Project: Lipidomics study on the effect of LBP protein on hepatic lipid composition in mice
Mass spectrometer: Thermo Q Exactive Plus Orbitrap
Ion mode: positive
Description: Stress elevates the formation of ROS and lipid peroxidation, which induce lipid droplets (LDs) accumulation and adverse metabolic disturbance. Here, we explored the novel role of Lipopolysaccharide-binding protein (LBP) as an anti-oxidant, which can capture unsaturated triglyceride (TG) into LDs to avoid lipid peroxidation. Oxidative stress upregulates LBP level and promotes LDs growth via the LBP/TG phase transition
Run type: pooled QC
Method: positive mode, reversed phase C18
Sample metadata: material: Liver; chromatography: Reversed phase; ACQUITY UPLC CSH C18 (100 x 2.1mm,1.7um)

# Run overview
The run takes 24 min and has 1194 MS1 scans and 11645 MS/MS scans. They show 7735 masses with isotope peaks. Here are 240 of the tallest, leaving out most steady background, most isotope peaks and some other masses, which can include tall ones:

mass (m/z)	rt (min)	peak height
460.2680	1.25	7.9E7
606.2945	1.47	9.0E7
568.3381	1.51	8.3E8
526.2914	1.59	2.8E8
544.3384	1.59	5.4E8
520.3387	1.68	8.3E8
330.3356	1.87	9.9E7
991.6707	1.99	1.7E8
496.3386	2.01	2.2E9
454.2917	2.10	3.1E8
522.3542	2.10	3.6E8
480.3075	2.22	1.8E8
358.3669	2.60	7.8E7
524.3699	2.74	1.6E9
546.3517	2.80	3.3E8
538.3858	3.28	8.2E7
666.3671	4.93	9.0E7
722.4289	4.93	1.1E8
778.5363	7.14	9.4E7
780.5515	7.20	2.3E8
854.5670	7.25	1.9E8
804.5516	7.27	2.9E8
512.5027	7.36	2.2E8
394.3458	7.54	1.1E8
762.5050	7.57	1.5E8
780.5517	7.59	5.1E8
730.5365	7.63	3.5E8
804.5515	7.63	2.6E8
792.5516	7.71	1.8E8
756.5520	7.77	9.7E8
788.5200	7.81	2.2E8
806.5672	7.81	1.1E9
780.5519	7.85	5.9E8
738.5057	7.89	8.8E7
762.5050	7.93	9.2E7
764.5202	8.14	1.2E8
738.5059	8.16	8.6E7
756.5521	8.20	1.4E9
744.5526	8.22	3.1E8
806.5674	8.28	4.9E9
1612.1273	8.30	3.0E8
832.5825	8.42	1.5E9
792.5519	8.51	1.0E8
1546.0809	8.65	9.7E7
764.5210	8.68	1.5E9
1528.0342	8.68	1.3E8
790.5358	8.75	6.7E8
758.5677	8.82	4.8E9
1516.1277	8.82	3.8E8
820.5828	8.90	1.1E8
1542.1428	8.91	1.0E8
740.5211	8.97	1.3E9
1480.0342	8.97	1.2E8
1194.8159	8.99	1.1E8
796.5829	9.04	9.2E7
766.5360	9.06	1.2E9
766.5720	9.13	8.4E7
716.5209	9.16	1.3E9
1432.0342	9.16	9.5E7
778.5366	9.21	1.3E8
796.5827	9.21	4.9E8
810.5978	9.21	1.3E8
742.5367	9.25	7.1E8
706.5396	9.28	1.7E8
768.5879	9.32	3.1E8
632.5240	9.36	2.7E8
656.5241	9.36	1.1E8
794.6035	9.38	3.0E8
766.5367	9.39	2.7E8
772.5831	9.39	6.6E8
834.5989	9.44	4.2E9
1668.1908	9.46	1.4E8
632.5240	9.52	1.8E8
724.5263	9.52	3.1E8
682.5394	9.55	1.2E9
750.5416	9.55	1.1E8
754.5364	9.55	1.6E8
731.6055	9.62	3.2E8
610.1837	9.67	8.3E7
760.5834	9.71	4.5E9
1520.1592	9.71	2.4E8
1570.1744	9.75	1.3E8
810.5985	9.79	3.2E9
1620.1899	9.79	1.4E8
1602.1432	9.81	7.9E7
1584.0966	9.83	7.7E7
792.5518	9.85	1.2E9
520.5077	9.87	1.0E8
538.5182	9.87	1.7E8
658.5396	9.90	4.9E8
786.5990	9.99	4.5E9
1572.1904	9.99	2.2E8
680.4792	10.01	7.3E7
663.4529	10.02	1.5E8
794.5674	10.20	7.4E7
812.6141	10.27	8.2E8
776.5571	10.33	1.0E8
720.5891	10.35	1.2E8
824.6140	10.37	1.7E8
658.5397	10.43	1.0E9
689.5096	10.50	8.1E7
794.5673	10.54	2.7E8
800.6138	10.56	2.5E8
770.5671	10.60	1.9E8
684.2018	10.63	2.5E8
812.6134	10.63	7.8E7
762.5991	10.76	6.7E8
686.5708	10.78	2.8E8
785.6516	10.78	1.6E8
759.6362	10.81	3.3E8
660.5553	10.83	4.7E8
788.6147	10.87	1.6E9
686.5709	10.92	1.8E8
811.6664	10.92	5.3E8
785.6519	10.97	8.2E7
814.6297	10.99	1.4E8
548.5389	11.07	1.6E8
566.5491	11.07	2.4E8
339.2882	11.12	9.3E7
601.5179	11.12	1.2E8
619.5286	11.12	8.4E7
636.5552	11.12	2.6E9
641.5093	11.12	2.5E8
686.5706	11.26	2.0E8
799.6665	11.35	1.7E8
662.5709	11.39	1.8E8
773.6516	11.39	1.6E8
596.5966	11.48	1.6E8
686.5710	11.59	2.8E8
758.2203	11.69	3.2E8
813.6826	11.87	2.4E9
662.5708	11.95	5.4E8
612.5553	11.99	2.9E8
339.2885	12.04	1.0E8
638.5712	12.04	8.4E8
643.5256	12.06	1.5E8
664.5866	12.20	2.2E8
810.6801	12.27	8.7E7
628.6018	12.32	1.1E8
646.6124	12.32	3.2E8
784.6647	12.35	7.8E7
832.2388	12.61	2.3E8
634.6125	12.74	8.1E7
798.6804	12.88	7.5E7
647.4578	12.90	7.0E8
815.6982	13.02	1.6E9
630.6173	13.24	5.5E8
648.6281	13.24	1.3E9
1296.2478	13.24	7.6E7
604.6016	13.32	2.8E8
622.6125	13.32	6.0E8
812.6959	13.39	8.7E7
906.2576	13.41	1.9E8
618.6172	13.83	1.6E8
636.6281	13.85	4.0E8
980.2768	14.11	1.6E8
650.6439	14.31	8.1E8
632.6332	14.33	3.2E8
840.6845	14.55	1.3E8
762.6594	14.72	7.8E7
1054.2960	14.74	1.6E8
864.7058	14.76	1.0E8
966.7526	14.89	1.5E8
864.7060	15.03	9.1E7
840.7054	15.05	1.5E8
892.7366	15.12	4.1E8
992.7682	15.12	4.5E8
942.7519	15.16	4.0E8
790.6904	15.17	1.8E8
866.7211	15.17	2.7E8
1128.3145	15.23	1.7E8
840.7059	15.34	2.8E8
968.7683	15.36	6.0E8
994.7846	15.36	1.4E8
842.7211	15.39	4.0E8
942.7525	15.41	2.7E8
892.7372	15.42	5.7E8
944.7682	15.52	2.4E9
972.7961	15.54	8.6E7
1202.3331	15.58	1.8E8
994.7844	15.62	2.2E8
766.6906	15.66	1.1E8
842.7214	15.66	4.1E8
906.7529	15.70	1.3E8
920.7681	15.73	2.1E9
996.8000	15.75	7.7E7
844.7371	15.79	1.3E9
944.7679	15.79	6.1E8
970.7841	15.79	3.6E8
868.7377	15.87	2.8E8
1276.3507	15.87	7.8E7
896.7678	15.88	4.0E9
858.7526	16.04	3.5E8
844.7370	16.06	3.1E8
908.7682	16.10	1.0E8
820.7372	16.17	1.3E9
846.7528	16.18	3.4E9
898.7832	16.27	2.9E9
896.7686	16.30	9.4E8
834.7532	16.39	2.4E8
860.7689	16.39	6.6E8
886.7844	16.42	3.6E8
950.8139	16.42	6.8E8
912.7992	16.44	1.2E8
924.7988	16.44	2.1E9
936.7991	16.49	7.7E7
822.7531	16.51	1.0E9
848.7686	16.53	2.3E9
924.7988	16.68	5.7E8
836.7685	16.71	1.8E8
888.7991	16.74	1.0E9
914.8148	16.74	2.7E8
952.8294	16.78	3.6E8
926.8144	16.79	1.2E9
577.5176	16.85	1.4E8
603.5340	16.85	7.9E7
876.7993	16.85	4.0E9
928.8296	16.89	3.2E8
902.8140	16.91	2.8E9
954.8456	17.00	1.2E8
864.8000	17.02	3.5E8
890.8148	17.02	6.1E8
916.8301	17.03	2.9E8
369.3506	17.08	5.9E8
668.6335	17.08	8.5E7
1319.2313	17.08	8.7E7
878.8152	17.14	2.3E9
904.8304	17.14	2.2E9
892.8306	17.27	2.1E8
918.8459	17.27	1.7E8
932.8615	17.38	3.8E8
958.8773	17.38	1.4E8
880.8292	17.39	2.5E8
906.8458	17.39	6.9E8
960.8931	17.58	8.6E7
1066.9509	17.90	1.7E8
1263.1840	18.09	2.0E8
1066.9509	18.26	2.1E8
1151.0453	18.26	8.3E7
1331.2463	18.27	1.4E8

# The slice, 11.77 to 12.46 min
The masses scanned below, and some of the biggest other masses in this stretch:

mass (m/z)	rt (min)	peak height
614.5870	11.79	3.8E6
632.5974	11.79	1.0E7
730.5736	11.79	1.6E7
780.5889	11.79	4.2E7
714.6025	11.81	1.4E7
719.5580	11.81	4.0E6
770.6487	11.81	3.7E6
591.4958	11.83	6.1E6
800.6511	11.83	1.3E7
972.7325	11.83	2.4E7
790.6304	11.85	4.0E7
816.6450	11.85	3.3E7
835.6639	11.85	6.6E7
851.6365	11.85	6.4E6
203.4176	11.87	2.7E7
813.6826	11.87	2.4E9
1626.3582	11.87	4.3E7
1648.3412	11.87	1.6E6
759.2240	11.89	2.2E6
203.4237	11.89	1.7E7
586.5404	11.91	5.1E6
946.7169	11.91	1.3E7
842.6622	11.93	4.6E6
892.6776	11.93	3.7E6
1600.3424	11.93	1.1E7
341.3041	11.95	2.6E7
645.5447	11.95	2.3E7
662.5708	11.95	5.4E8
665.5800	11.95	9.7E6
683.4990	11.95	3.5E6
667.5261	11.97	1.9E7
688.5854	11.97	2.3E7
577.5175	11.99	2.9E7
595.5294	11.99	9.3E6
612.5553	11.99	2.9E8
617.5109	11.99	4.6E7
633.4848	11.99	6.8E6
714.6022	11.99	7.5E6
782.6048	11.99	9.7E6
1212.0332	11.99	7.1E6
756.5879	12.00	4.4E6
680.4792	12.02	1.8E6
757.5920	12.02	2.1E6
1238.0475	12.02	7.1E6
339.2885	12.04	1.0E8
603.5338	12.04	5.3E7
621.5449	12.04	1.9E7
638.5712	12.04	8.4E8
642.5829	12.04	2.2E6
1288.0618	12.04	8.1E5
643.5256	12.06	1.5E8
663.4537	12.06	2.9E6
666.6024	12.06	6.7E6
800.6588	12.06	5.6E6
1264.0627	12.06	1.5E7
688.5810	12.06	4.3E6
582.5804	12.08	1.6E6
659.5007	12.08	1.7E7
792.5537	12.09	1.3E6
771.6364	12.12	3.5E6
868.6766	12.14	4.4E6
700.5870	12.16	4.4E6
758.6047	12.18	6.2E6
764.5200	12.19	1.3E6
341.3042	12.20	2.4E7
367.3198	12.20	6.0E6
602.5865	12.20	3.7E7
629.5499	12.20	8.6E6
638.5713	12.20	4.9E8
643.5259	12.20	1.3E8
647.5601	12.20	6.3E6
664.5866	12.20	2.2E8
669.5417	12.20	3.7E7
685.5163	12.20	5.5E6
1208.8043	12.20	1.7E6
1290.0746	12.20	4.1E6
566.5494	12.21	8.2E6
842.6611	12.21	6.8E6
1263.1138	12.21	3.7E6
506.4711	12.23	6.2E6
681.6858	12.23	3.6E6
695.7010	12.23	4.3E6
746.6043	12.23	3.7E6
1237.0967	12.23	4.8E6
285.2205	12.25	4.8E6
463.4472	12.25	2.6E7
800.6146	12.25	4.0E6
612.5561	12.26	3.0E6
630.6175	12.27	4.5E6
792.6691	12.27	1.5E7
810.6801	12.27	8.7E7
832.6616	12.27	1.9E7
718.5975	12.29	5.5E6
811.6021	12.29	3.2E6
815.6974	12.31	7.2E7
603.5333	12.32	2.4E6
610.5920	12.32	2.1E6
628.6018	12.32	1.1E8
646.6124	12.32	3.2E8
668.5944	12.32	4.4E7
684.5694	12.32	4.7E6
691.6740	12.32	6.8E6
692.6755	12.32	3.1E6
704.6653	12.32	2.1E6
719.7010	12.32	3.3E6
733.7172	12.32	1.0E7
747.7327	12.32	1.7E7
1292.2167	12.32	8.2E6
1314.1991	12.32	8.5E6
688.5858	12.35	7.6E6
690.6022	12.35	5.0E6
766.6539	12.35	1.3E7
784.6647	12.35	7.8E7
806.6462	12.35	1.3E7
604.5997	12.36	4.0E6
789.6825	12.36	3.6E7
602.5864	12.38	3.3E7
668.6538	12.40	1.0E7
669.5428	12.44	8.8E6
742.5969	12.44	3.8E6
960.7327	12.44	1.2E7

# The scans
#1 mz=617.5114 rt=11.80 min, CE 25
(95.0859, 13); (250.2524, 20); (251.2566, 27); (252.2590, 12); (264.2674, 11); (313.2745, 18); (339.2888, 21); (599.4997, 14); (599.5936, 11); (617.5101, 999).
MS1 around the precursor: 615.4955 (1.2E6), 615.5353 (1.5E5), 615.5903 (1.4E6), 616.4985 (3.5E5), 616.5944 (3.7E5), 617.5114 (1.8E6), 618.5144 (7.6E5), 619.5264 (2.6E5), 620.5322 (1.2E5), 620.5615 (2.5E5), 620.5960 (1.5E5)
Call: The ion is C37H70NaO5+. (p = 0.97) Likely class: Glycerolipids. A better scan would help confirm this.

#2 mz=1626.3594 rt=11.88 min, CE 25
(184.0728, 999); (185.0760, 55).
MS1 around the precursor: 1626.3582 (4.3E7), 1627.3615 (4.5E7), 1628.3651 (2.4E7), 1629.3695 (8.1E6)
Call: Lipid SM 42:2;O2 (C47H93N2O6P, [2M+H]+); chains and positions are not fixed. Another ion of the same compound would help confirm this. (p = 0.93)

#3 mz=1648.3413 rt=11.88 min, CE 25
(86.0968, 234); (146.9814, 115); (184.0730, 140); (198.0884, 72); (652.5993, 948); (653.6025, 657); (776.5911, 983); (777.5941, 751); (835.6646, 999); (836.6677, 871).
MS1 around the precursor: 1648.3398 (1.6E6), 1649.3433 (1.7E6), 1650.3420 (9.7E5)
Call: Elutes with scan 2, and the two masses fit one molecule, C47H93N2O6P, as [2M+H]+ there and [2M+Na]+ here. So this ion is probably C94H186N4NaO12P2+.

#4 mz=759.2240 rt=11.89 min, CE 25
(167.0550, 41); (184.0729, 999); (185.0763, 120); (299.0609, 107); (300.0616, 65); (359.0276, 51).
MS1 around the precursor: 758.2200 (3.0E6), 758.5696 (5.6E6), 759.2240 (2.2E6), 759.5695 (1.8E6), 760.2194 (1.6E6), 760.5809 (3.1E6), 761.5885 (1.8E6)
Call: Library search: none. Candidate ion formulas, none certain: C32H43N2O17S+, score 0.10.

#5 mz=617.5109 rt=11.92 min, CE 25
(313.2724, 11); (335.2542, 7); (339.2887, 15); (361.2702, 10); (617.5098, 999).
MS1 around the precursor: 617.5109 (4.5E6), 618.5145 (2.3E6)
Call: Ion formula probably C37H70NaO5+.

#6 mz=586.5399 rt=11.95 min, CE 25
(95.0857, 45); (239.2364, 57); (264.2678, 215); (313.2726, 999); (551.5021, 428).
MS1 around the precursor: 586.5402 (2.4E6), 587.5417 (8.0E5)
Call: Fragment formulas: 551.5021 C35H67O4+, 264.2678 C18H34N+, 239.2364 C16H31O+, 95.0857 C7H11+. The ion is C35H72NO5+.

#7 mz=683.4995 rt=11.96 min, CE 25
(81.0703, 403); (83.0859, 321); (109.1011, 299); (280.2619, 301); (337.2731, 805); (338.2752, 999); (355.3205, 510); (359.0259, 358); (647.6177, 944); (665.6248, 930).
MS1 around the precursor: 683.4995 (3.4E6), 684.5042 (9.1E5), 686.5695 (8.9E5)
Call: The ion is C41H72KO5+. Another ion of the same compound would help confirm this.

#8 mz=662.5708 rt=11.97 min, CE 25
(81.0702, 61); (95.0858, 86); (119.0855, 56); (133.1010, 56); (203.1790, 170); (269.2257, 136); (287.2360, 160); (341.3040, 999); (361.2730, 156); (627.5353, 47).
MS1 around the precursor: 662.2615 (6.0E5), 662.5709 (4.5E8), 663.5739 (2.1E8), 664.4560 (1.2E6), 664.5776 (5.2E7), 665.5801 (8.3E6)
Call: Appears at about the same time as scan 7, and the two masses fit one molecule, C41H72O5, as [M+K]+ there and [M+NH4]+ here. Fragments: 361.2730 C23H37O3+, 269.2257 C20H29+, 203.1790 C15H23+. Fragments are those of a diacylglycerol. Mass fits DG 18:0_20:4, C41H72O5, as [M+NH4]+. Chain lengths come from the fragments; sn-positions and double-bond positions are open.

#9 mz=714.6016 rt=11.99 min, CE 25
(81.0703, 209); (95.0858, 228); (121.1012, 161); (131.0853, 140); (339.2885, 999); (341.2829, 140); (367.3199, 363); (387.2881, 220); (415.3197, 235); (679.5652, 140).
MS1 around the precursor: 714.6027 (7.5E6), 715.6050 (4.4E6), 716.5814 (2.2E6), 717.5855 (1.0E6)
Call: Fragment formulas: 415.3197 C27H43O3+, 367.3199 C23H43O3+, 339.2885 C21H39O3+, 121.1012 C9H13+, 95.0858 C7H11+, 81.0703 C6H9+. Fragments are those of a diacylglycerol. Mass fits DG 42:6, C45H76O5, as [M+NH4]+. Only the total of carbons and double bonds is known.

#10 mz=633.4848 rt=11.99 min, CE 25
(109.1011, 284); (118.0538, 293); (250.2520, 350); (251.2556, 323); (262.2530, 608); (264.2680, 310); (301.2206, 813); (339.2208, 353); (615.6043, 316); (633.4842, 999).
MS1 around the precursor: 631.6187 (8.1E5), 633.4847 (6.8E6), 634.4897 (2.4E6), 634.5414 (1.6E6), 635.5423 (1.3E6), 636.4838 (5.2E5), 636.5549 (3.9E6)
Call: Comes out with scan 1, and the two masses fit one molecule, C37H70O5, as [M+Na]+ there and [M+K]+ here. So this ion is probably C37H70KO5+.

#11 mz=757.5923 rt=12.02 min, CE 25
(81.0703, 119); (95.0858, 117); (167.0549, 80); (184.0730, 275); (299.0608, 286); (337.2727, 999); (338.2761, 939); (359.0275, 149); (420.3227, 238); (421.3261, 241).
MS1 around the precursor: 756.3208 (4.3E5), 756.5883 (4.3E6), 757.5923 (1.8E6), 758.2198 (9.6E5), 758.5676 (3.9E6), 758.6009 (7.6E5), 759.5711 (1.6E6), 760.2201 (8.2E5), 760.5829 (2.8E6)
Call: The ion is C43H83NO7P+. What was isolated is the M+1 isotope of that ion.

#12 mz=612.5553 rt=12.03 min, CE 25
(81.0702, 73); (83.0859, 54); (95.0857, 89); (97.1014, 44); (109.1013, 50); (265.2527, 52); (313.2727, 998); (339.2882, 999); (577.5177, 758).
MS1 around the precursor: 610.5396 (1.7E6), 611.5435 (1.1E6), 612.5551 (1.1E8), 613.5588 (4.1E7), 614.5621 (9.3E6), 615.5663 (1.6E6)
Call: This mass peaks at the same time as that of scan 1, and together they fit one molecule, C37H70O5, as [M+Na]+ there and [M+NH4]+ here. Fragments are those of a diacylglycerol. Mass fits DG 16:0_18:1, C37H70O5, as [M+NH4]+.

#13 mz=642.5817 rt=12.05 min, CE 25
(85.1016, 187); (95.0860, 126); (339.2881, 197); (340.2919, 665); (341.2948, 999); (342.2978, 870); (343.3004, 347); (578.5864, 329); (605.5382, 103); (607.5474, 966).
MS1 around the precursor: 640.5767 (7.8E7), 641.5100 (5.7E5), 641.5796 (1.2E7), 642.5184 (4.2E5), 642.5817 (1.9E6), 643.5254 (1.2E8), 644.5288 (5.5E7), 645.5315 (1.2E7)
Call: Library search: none. Formula: undetermined. Precursor loses H2O + NH3 to 607.5474. Low-mass fragments fit 95.0860 C7H11+, 85.1016 C6H13+.

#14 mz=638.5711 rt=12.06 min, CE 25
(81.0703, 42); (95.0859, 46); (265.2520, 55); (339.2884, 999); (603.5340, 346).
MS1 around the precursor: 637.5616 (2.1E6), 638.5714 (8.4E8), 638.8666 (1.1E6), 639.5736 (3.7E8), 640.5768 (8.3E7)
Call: Fragments are those of a diacylglycerol. Mass fits DG 18:1_18:1, C39H72O5, as [M+NH4]+. Double-bond positions are not determined.

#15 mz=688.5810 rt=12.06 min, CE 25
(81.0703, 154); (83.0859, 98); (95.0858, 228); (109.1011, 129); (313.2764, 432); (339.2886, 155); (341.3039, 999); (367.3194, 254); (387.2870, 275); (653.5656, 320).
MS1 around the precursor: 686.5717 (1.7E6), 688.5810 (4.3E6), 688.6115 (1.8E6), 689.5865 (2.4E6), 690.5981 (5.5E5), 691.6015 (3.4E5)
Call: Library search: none. Formula: undetermined. Low-mass fragments fit 109.1011 C8H13+, 95.0858 C7H11+, 83.0859 C6H11+, 81.0703 C6H9+.

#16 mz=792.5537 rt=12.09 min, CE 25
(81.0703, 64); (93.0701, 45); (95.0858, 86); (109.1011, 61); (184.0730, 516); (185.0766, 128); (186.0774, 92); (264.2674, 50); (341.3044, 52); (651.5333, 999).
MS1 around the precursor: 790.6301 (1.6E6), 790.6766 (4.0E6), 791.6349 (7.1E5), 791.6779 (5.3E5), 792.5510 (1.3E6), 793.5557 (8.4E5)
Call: Fragment formulas: 184.0730 C5H15NO4P+, 95.0858 C7H11+. The ion is C45H79NO8P+.

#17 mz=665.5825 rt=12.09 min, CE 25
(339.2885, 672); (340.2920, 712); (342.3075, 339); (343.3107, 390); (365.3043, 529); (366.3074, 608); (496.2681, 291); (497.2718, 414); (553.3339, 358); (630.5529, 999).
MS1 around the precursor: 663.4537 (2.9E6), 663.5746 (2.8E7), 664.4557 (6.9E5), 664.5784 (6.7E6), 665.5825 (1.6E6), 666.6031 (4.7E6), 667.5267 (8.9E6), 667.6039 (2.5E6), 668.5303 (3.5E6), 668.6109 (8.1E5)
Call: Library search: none. Formula: undetermined.

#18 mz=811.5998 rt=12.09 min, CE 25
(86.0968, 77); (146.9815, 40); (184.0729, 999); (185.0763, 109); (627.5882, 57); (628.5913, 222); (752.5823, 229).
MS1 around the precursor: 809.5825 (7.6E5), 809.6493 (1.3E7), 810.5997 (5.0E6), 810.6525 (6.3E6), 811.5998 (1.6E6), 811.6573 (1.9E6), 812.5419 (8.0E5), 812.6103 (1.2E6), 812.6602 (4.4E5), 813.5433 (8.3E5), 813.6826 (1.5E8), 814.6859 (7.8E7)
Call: Likely the lipid PC 38:4 (C46H84NO8P, [M+H]+). What was isolated is the M+1 isotope of that ion. (p = 0.85) The spectrum may be mixed.

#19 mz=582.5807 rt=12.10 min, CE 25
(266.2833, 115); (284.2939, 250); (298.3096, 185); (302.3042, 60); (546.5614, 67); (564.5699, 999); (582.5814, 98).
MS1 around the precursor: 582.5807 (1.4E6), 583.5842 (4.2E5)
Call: Fragments: 564.5699 C37H74NO2+, 546.5614 C37H72NO+. A weak lead: Cer 37:0;O2, C37H75NO3, [M+H]+. (p = 0.54)

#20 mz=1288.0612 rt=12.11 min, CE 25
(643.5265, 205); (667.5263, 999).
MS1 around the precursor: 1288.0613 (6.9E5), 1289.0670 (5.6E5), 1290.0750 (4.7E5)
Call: Ion formula probably C80H144NaO10+. Another ion of the same compound would help confirm this. Much of the strong signal is not assigned to this ion.

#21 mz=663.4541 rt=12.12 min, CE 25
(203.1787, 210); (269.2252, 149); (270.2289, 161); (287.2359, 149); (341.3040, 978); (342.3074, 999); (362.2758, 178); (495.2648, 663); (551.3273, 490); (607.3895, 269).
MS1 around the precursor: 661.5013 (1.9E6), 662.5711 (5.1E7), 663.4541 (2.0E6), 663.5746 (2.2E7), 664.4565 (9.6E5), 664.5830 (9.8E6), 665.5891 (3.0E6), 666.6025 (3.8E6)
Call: The ion is C42H64O4P+. A better scan would help confirm this. The spectrum may be mixed.

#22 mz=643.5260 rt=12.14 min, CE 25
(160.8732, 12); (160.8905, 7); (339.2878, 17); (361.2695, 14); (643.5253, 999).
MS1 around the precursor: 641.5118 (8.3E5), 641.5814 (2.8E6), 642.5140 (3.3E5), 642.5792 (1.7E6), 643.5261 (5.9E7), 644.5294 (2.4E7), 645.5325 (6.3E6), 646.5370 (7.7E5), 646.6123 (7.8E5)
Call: The ion is C39H72NaO5+. A better scan would help confirm this.

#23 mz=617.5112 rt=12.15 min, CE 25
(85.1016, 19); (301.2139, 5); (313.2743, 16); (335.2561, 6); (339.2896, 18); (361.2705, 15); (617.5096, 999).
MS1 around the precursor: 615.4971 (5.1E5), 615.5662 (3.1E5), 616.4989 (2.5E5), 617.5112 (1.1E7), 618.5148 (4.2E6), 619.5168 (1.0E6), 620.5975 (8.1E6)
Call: Elutes with scan 12, and together they fit one molecule, C37H70O5, as [M+NH4]+ there and [M+Na]+ here. The ion is then C37H70NaO5+.

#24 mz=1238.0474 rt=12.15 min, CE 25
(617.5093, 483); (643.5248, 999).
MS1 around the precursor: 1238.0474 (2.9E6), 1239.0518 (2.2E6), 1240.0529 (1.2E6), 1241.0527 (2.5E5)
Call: Ion formula probably C78H141O10+. Another ion of the same compound would help confirm this. Much of the strong signal is not assigned to this ion.

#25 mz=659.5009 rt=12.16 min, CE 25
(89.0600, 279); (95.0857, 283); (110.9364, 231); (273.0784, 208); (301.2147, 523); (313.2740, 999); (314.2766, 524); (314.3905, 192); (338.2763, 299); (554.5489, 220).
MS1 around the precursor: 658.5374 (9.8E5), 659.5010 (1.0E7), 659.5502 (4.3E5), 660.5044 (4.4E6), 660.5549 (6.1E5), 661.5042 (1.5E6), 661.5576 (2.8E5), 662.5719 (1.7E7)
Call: Ion formula probably C37H72O7P+. A better scan would help confirm this.

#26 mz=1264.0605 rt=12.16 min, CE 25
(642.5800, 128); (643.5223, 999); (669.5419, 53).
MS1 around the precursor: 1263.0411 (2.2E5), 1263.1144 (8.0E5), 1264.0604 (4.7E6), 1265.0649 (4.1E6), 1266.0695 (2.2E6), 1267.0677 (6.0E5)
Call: Appears at about the same time as scan 14, and together they fit one molecule, C39H72O5, as [M+NH4]+ there and [2M+Na]+ here. The ion is then C78H144NaO10+.

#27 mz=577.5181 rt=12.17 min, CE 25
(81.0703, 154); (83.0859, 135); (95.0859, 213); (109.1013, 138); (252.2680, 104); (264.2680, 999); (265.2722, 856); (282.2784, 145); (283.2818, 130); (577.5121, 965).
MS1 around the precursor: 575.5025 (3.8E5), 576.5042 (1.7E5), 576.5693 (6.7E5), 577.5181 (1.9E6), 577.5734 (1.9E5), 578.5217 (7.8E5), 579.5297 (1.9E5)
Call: Comes out with scan 12, and the two masses fit one molecule, C37H70O5, as [M+NH4]+ there and [M+H-H2O]+ here. Going by this scan only: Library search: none. Formula: undetermined. Low-mass fragments fit 109.1013 C8H13+, 95.0859 C7H11+, 83.0859 C6H11+, 81.0703 C6H9+.

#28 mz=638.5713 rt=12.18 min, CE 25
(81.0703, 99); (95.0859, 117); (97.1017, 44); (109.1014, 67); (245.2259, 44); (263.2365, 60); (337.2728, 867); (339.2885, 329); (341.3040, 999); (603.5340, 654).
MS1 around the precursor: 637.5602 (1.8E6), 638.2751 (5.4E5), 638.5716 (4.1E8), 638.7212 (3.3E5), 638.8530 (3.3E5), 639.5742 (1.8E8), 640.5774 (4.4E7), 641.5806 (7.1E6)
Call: Fragments: 603.5340 C39H71O4+, 341.3040 C21H41O3+, 339.2885 C21H39O3+, 337.2728 C21H37O3+. [M+NH4]+ of DG 36:2, C39H72O5 (rule-based lipid annotation).

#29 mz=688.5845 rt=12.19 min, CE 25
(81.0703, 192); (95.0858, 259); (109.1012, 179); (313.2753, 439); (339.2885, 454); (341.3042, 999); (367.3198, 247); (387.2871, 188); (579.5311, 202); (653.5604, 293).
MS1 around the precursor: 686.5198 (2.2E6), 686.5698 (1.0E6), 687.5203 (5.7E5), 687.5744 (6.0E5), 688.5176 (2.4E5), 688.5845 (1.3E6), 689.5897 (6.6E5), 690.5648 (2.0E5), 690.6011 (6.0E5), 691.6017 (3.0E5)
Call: Ion formula probably C43H78NO5+.

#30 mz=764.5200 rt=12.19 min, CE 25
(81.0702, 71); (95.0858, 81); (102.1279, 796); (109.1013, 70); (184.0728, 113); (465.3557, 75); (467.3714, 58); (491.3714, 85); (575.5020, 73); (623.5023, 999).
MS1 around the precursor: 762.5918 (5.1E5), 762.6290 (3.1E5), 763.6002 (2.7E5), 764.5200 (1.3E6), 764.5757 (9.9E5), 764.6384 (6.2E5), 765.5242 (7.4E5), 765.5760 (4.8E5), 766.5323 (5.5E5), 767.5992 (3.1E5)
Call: The ion is C43H75NO8P+. The spectrum may be mixed.

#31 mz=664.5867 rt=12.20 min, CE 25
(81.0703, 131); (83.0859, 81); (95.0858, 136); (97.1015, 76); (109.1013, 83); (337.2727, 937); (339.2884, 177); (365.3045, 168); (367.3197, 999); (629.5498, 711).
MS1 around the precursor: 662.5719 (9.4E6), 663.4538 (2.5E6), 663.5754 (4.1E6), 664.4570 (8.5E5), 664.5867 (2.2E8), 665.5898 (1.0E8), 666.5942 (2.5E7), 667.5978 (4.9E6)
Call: Fragments: 629.5498 C41H73O4+, 367.3197 C23H43O3+, 365.3045 C23H41O3+, 339.2884 C21H39O3+. diacylglycerol; DG 18:2_20:1; C41H74O5; [M+NH4]+.

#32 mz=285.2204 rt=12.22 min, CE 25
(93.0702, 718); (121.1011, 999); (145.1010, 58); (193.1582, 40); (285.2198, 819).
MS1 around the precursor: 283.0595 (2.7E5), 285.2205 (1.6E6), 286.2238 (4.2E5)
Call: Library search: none. Formula: undetermined. Low-mass fragments fit 145.1010 C11H13+, 121.1011 C9H13+, 93.0702 C7H9+.

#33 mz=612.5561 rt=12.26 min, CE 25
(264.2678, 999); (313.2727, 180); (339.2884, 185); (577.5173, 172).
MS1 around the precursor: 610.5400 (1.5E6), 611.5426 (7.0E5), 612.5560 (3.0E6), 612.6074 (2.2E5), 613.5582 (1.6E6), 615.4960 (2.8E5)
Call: The ion is C37H74NO5+.

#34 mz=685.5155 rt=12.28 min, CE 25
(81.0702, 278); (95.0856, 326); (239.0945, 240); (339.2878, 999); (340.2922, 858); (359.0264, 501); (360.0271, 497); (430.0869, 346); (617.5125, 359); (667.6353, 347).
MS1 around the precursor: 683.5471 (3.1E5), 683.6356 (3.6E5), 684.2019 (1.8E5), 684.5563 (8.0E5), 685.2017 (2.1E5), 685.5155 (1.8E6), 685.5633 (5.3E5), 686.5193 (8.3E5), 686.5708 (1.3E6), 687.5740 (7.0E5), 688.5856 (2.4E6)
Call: Elutes with scan 31, and together they fit one molecule, C41H74O5, as [M+NH4]+ there and [M+K]+ here. So this ion is probably C41H74KO5+.

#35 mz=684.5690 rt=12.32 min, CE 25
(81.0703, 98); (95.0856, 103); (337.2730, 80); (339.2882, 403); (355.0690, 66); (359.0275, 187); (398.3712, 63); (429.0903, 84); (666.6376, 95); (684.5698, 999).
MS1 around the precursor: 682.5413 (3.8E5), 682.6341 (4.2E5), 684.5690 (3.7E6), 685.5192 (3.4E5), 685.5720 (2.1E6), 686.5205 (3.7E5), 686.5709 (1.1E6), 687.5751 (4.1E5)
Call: Ion formula probably C42H79KNO3+. Another ion of the same compound would help confirm this.

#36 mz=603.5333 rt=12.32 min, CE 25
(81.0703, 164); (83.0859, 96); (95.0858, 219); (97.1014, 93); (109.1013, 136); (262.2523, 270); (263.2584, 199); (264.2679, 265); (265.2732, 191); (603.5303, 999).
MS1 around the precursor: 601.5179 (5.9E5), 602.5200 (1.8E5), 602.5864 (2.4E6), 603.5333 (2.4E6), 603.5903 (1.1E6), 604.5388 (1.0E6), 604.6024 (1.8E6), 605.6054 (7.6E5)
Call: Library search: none. Formula: undetermined. Low-mass fragments fit 109.1013 C8H13+, 97.1014 C7H13+, 95.0858 C7H11+, 83.0859 C6H11+, 81.0703 C6H9+.

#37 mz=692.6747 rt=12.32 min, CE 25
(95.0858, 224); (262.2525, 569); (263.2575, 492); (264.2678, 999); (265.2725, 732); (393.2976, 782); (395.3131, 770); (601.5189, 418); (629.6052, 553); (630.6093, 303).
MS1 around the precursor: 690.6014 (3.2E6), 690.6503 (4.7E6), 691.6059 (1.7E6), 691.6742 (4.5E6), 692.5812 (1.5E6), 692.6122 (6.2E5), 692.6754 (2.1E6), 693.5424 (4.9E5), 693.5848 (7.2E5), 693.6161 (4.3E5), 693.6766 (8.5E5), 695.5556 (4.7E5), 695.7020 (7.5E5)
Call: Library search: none. Formula: undetermined. Low-mass fragments fit 95.0858 C7H11+. The spectrum may be mixed.

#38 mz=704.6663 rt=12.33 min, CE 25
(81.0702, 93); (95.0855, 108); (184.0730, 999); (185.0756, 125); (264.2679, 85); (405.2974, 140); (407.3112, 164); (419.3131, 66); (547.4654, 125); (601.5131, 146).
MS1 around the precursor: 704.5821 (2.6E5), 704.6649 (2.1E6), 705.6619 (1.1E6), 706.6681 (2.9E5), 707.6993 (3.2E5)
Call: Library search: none. Formula: undetermined. Low-mass fragments fit 95.0855 C7H11+, 81.0702 C6H9+.

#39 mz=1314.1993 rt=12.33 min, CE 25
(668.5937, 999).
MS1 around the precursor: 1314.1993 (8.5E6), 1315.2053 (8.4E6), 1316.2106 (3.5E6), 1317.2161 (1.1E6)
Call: Comes out with scan 35, and the two masses fit one molecule, C42H79NO3, as [M+K]+ there and [2M+Na]+ here. The ion is then C84H158N2NaO6+.

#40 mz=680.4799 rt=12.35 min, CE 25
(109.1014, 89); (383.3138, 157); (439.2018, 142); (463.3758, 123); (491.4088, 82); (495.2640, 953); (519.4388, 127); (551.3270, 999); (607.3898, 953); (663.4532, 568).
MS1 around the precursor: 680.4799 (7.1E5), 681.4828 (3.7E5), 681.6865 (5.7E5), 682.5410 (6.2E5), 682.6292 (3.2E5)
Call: Likely Tris(2,4-di-tert-butylphenyl)phosphate, CC(C)(C)c1ccc(OP(=O)(Oc2ccc(C(C)(C)C)cc2C(C)(C)C)Oc2ccc(C(C)(C)C)cc2C(C)(C)C)c(C(C)(C)C)c1 or a close isomer (C42H63O4P, [M+NH4]+). (p = 0.74). Likely class: Organic phosphoric acids and derivatives.
Candidates for C42H63O4P [M+NH4]+, with the chance of each: Tris(2,4-di-tert-butylphenyl)phosphate, CC(C)(C)c1ccc(OP(=O)(Oc2ccc(C(C)(C)C)cc2C(C)(C)C)Oc2ccc(C(C)(C)C)cc2C(C)(C)C)c(C(C)(C)C)c1 (35%); tris(3,5-ditert-butylphenyl) phosphate, CC(C)(C)c1cc(OP(=O)(Oc2cc(C(C)(C)C)cc(C(C)(C)C)c2)Oc2cc(C(C)(C)C)cc(C(C)(C)C)c2)cc(C(C)(C)C)c1 (4%); other (61%)

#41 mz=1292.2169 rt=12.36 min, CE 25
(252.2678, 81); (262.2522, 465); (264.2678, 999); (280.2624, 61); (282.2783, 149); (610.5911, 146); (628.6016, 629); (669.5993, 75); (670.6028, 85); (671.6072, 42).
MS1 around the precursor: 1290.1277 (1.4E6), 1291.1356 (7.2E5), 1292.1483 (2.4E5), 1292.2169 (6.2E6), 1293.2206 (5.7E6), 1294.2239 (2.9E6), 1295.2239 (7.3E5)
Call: The ion is C84H159N2O6+. Another ion of the same compound would help confirm this.

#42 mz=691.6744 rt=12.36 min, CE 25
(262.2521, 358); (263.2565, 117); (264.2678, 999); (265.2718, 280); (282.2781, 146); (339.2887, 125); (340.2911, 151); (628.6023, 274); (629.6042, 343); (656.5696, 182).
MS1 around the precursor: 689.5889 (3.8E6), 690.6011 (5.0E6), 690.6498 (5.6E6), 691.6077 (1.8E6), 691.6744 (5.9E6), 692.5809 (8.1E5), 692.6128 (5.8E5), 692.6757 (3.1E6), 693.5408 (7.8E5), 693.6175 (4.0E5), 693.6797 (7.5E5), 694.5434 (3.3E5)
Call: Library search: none. Formula: undetermined.

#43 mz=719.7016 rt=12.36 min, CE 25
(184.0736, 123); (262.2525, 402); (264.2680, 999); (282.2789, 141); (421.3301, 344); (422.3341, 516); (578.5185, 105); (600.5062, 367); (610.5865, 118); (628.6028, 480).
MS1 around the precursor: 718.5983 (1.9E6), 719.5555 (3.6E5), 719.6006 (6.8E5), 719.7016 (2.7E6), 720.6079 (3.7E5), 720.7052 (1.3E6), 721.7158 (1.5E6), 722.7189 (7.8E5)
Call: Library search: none. Formula: undetermined.

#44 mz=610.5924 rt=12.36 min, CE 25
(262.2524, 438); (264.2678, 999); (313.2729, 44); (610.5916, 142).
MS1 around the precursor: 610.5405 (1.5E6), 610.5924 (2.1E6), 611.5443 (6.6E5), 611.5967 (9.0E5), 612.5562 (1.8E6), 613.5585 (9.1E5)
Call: Ion formula probably C42H76NO+.

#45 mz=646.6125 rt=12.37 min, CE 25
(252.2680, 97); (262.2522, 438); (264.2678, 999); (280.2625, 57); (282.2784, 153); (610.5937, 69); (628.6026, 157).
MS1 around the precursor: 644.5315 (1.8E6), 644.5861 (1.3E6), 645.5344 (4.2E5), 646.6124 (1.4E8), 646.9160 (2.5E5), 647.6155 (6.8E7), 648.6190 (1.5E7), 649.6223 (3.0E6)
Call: Elutes with scan 35, and the two masses fit one molecule, C42H79NO3, as [M+K]+ there and [M+H]+ here. [M+H]+ of Cer 42:3;O2, C42H79NO3 (rule-based lipid annotation). Sum composition; the individual chains are not resolved.

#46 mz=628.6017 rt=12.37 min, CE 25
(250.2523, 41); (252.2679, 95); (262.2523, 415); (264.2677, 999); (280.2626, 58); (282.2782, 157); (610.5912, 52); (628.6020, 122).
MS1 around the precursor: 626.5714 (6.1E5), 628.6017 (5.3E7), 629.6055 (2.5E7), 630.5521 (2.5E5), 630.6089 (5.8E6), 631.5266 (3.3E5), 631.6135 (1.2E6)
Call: Elutes with scan 45, and together they fit one molecule, C42H79NO3, as [M+H]+ there and [M+H-H2O]+ here. So this ion is probably C42H78NO2+.

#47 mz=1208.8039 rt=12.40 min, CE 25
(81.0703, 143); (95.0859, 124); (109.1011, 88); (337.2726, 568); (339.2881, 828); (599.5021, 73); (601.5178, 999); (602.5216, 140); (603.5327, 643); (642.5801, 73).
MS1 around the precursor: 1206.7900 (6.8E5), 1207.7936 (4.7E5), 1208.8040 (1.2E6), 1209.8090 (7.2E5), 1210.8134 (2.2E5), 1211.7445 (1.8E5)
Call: Ion formula probably C63H120NO16P2+. Much of the strong signal is not assigned to this ion.

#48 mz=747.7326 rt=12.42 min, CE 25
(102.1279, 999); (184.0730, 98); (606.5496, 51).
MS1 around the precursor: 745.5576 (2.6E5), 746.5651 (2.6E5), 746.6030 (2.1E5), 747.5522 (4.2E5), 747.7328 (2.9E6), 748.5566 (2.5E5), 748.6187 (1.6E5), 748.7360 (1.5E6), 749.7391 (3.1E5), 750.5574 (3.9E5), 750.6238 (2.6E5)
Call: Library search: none. Candidate ion formulas, none certain: C48H95N2O3+, score 0.19. Low-mass fragments fit 102.1279 C6H16N+.

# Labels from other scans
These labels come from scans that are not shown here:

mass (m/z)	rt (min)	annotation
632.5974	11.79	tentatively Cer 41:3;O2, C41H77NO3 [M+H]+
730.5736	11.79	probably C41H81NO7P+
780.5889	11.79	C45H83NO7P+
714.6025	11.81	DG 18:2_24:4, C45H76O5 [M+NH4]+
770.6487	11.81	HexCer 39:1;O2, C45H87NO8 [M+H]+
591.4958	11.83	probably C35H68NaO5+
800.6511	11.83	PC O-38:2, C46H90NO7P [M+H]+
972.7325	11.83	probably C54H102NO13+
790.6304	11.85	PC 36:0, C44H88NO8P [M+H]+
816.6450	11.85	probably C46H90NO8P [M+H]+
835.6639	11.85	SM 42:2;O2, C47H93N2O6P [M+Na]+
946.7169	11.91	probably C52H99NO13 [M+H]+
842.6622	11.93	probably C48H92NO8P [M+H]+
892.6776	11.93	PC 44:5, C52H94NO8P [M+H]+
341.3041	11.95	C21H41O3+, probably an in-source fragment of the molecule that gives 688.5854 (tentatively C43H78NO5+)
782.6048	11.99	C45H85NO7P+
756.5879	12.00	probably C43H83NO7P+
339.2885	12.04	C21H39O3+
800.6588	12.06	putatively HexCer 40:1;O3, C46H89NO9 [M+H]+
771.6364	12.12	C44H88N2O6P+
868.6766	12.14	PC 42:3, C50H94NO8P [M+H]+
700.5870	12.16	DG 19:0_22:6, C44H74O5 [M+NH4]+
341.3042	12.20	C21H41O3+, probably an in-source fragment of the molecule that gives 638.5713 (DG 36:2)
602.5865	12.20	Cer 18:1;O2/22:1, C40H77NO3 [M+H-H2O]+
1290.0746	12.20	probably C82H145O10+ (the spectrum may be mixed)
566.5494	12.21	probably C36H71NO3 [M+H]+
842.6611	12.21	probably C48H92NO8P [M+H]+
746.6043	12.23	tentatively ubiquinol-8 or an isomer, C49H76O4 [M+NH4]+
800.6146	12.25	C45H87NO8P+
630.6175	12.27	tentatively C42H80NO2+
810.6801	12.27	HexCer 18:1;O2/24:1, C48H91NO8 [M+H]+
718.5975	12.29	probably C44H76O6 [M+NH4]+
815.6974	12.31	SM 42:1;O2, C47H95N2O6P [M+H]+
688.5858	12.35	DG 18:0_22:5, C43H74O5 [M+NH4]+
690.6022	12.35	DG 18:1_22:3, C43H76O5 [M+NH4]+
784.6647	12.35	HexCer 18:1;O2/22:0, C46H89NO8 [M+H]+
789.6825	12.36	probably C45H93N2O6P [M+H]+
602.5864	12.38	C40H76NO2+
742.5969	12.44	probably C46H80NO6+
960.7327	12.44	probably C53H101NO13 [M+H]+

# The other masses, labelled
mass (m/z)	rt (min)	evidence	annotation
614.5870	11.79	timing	probably [M+H-H2O]+ of the molecule that gives 632.5974 (tentatively Cer 41:3;O2)
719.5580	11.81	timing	probably [M+Na]+ of the molecule that gives 714.6025 (DG 18:2_24:4)
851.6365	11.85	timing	probably [M+K]+ of the molecule that gives 835.6639 (SM 42:2;O2)
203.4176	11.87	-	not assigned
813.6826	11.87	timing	probably [M+H]+ of the molecule that gives 835.6639 (SM 42:2;O2)
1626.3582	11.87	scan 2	likely SM 42:2;O2, C47H93N2O6P [2M+H]+
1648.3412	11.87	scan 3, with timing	probably [2M+Na]+ of the molecule that gives 835.6639 (SM 42:2;O2)
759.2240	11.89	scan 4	not assigned
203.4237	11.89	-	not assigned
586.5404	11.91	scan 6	probably C35H72NO5+
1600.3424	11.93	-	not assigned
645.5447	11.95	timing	probably [M+H]+ of the molecule that gives 662.5708 (DG 18:0_20:4)
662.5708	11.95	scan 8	DG 18:0_20:4, C41H72O5 [M+NH4]+
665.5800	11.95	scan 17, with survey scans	probably an isotope peak of 662.5708
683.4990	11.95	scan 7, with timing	probably [M+K]+ of the molecule that gives 662.5708 (DG 18:0_20:4)
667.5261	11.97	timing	probably [M+Na]+ of the molecule that gives 662.5708 (DG 18:0_20:4)
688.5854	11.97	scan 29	tentatively C43H78NO5+
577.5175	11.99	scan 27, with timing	probably [M+H-H2O]+ of the molecule that gives 612.5553 (DG 16:0_18:1)
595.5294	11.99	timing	probably [M+H]+ of the molecule that gives 612.5553 (DG 16:0_18:1)
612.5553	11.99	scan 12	DG 16:0_18:1, C37H70O5 [M+NH4]+
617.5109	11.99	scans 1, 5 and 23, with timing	probably [M+Na]+ of the molecule that gives 612.5553 (DG 16:0_18:1)
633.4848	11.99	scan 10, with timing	probably [M+K]+ of the molecule that gives 612.5553 (DG 16:0_18:1)
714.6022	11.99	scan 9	DG 42:6, C45H76O5 [M+NH4]+
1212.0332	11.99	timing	probably [2M+Na]+ of the molecule that gives 612.5553 (DG 16:0_18:1)
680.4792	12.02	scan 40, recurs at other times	likely Tris(2,4-di-tert-butylphenyl)phosphate or an isomer, C42H63O4P [M+NH4]+, usually a lab contaminant (perhaps background, or a peak's tail)
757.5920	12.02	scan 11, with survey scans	probably an isotope peak of 756.5879
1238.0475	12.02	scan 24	tentatively C78H141O10+ (the spectrum may be mixed)
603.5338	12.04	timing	probably [M+H-H2O]+ of the molecule that gives 638.5712 (DG 18:1_18:1)
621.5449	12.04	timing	probably [M+H]+ of the molecule that gives 638.5712 (DG 18:1_18:1)
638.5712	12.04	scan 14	DG 18:1_18:1, C39H72O5 [M+NH4]+
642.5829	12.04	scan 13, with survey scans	probably an isotope peak of 638.5712
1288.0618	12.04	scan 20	tentatively C80H144NaO10+ (the spectrum may be mixed)
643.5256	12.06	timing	probably [M+Na]+ of the molecule that gives 638.5712 (DG 18:1_18:1)
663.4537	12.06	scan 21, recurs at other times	probably C42H64O4P+ (the spectrum may be mixed) (perhaps background, or a peak's tail)
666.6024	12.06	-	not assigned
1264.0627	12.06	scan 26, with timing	probably [2M+Na]+ of the molecule that gives 638.5712 (DG 18:1_18:1)
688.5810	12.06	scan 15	not assigned
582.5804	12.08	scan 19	tentatively Cer 37:0;O2, C37H75NO3 [M+H]+
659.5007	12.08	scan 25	tentatively C37H72O7P+
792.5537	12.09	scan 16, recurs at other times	probably C45H79NO8P+ (perhaps background, or a peak's tail)
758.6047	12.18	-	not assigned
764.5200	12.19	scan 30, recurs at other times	probably C43H75NO8P+ (the spectrum may be mixed) (perhaps background, or a peak's tail)
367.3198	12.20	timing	probably an in-source fragment of the molecule that gives 664.5866 (DG 18:2_20:1)
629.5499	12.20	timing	probably [M+H-H2O]+ of the molecule that gives 664.5866 (DG 18:2_20:1)
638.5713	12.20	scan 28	DG 36:2, C39H72O5 [M+NH4]+
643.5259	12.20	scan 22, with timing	probably [M+Na]+ of the molecule that gives 638.5713 (DG 36:2)
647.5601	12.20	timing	probably [M+H]+ of the molecule that gives 664.5866 (DG 18:2_20:1)
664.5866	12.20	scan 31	DG 18:2_20:1, C41H74O5 [M+NH4]+
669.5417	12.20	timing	probably [M+Na]+ of the molecule that gives 664.5866 (DG 18:2_20:1)
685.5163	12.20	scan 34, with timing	probably [M+K]+ of the molecule that gives 664.5866 (DG 18:2_20:1)
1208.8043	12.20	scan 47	tentatively C63H120NO16P2+ (the spectrum may be mixed)
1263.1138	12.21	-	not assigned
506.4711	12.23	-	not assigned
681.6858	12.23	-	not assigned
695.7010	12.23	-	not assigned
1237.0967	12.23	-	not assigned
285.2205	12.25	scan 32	not assigned
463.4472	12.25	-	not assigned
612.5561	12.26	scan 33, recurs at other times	probably C37H74NO5+ (perhaps background, or a peak's tail)
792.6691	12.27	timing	probably [M+H-H2O]+ of the molecule that gives 810.6801 (HexCer 18:1;O2/24:1)
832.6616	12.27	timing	probably [M+Na]+ of the molecule that gives 810.6801 (HexCer 18:1;O2/24:1)
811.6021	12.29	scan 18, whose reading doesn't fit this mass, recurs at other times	not assigned (perhaps background, or a peak's tail)
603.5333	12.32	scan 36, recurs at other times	not assigned (perhaps background, or a peak's tail)
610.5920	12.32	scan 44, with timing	probably [M+H-2H2O]+ of the molecule that gives 646.6124 (Cer 42:3;O2)
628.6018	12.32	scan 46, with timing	probably [M+H-H2O]+ of the molecule that gives 646.6124 (Cer 42:3;O2)
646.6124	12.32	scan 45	Cer 42:3;O2, C42H79NO3 [M+H]+
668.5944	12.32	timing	probably [M+Na]+ of the molecule that gives 646.6124 (Cer 42:3;O2)
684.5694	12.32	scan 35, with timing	probably [M+K]+ of the molecule that gives 646.6124 (Cer 42:3;O2)
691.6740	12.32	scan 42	not assigned
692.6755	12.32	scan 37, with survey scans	probably an isotope peak of 691.6740
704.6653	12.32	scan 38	not assigned
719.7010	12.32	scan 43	not assigned
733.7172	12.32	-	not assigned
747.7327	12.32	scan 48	not assigned
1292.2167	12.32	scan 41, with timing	probably [2M+H]+ of the molecule that gives 646.6124 (Cer 42:3;O2)
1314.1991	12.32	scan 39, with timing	probably [2M+Na]+ of the molecule that gives 646.6124 (Cer 42:3;O2)
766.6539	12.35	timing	probably [M+H-H2O]+ of the molecule that gives 784.6647 (HexCer 18:1;O2/22:0)
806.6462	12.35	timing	probably [M+Na]+ of the molecule that gives 784.6647 (HexCer 18:1;O2/22:0)
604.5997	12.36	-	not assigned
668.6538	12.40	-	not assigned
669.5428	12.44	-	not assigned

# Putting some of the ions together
- At 11.79 min, 2 masses probably come from one molecule, tentatively Cer 41:3;O2 (C41H77NO3): 632.5974 [M+H]+ and 614.5870 [M+H-H2O]+.
- At 11.81 min, 2 masses probably come from one molecule, DG 18:2_24:4 (C45H76O5): 714.6025 [M+NH4]+ and 719.5580 [M+Na]+.
- At 11.85 min, 4 masses probably come from one molecule, SM 42:2;O2 (C47H93N2O6P): 835.6639 [M+Na]+, 813.6826 [M+H]+, 851.6365 [M+K]+ and 1648.3412 [2M+Na]+.
- At 11.95 min, 4 masses probably come from one molecule, DG 18:0_20:4 (C41H72O5): 662.5708 [M+NH4]+, 645.5447 [M+H]+, 667.5261 [M+Na]+ and 683.4990 [M+K]+.
- At 11.99 min, 6 masses probably come from one molecule, DG 16:0_18:1 (C37H70O5): 612.5553 [M+NH4]+, 595.5294 [M+H]+, 617.5109 [M+Na]+, 633.4848 [M+K]+, 577.5175 [M+H-H2O]+ and 1212.0332 [2M+Na]+.
- At 12.04 min, 5 masses probably come from one molecule, DG 18:1_18:1 (C39H72O5): 638.5712 [M+NH4]+, 621.5449 [M+H]+, 643.5256 [M+Na]+, 603.5338 [M+H-H2O]+ and 1264.0627 [2M+Na]+.
- At 12.20 min, 3 masses probably come from one molecule, DG 36:2 (C39H72O5): 638.5713 [M+NH4]+, 643.5259 [M+Na]+ and 341.3042 fragment.
- At 12.20 min, 6 masses probably come from one molecule, DG 18:2_20:1 (C41H74O5): 664.5866 [M+NH4]+, 647.5601 [M+H]+, 669.5417 [M+Na]+, 685.5163 [M+K]+, 629.5499 [M+H-H2O]+ and 367.3198 fragment.
- At 12.27 min, 3 masses probably come from one molecule, HexCer 18:1;O2/24:1 (C48H91NO8): 810.6801 [M+H]+, 832.6616 [M+Na]+ and 792.6691 [M+H-H2O]+.
- At 12.32 min, 7 masses probably come from one molecule, Cer 42:3;O2 (C42H79NO3): 646.6124 [M+H]+, 668.5944 [M+Na]+, 684.5694 [M+K]+, 628.6018 [M+H-H2O]+, 610.5920 [M+H-2H2O]+, 1292.2167 [2M+H]+ and 1314.1991 [2M+Na]+.
- At 12.35 min, 3 masses probably come from one molecule, HexCer 18:1;O2/22:0 (C46H89NO8): 784.6647 [M+H]+, 806.6462 [M+Na]+ and 766.6539 [M+H-H2O]+.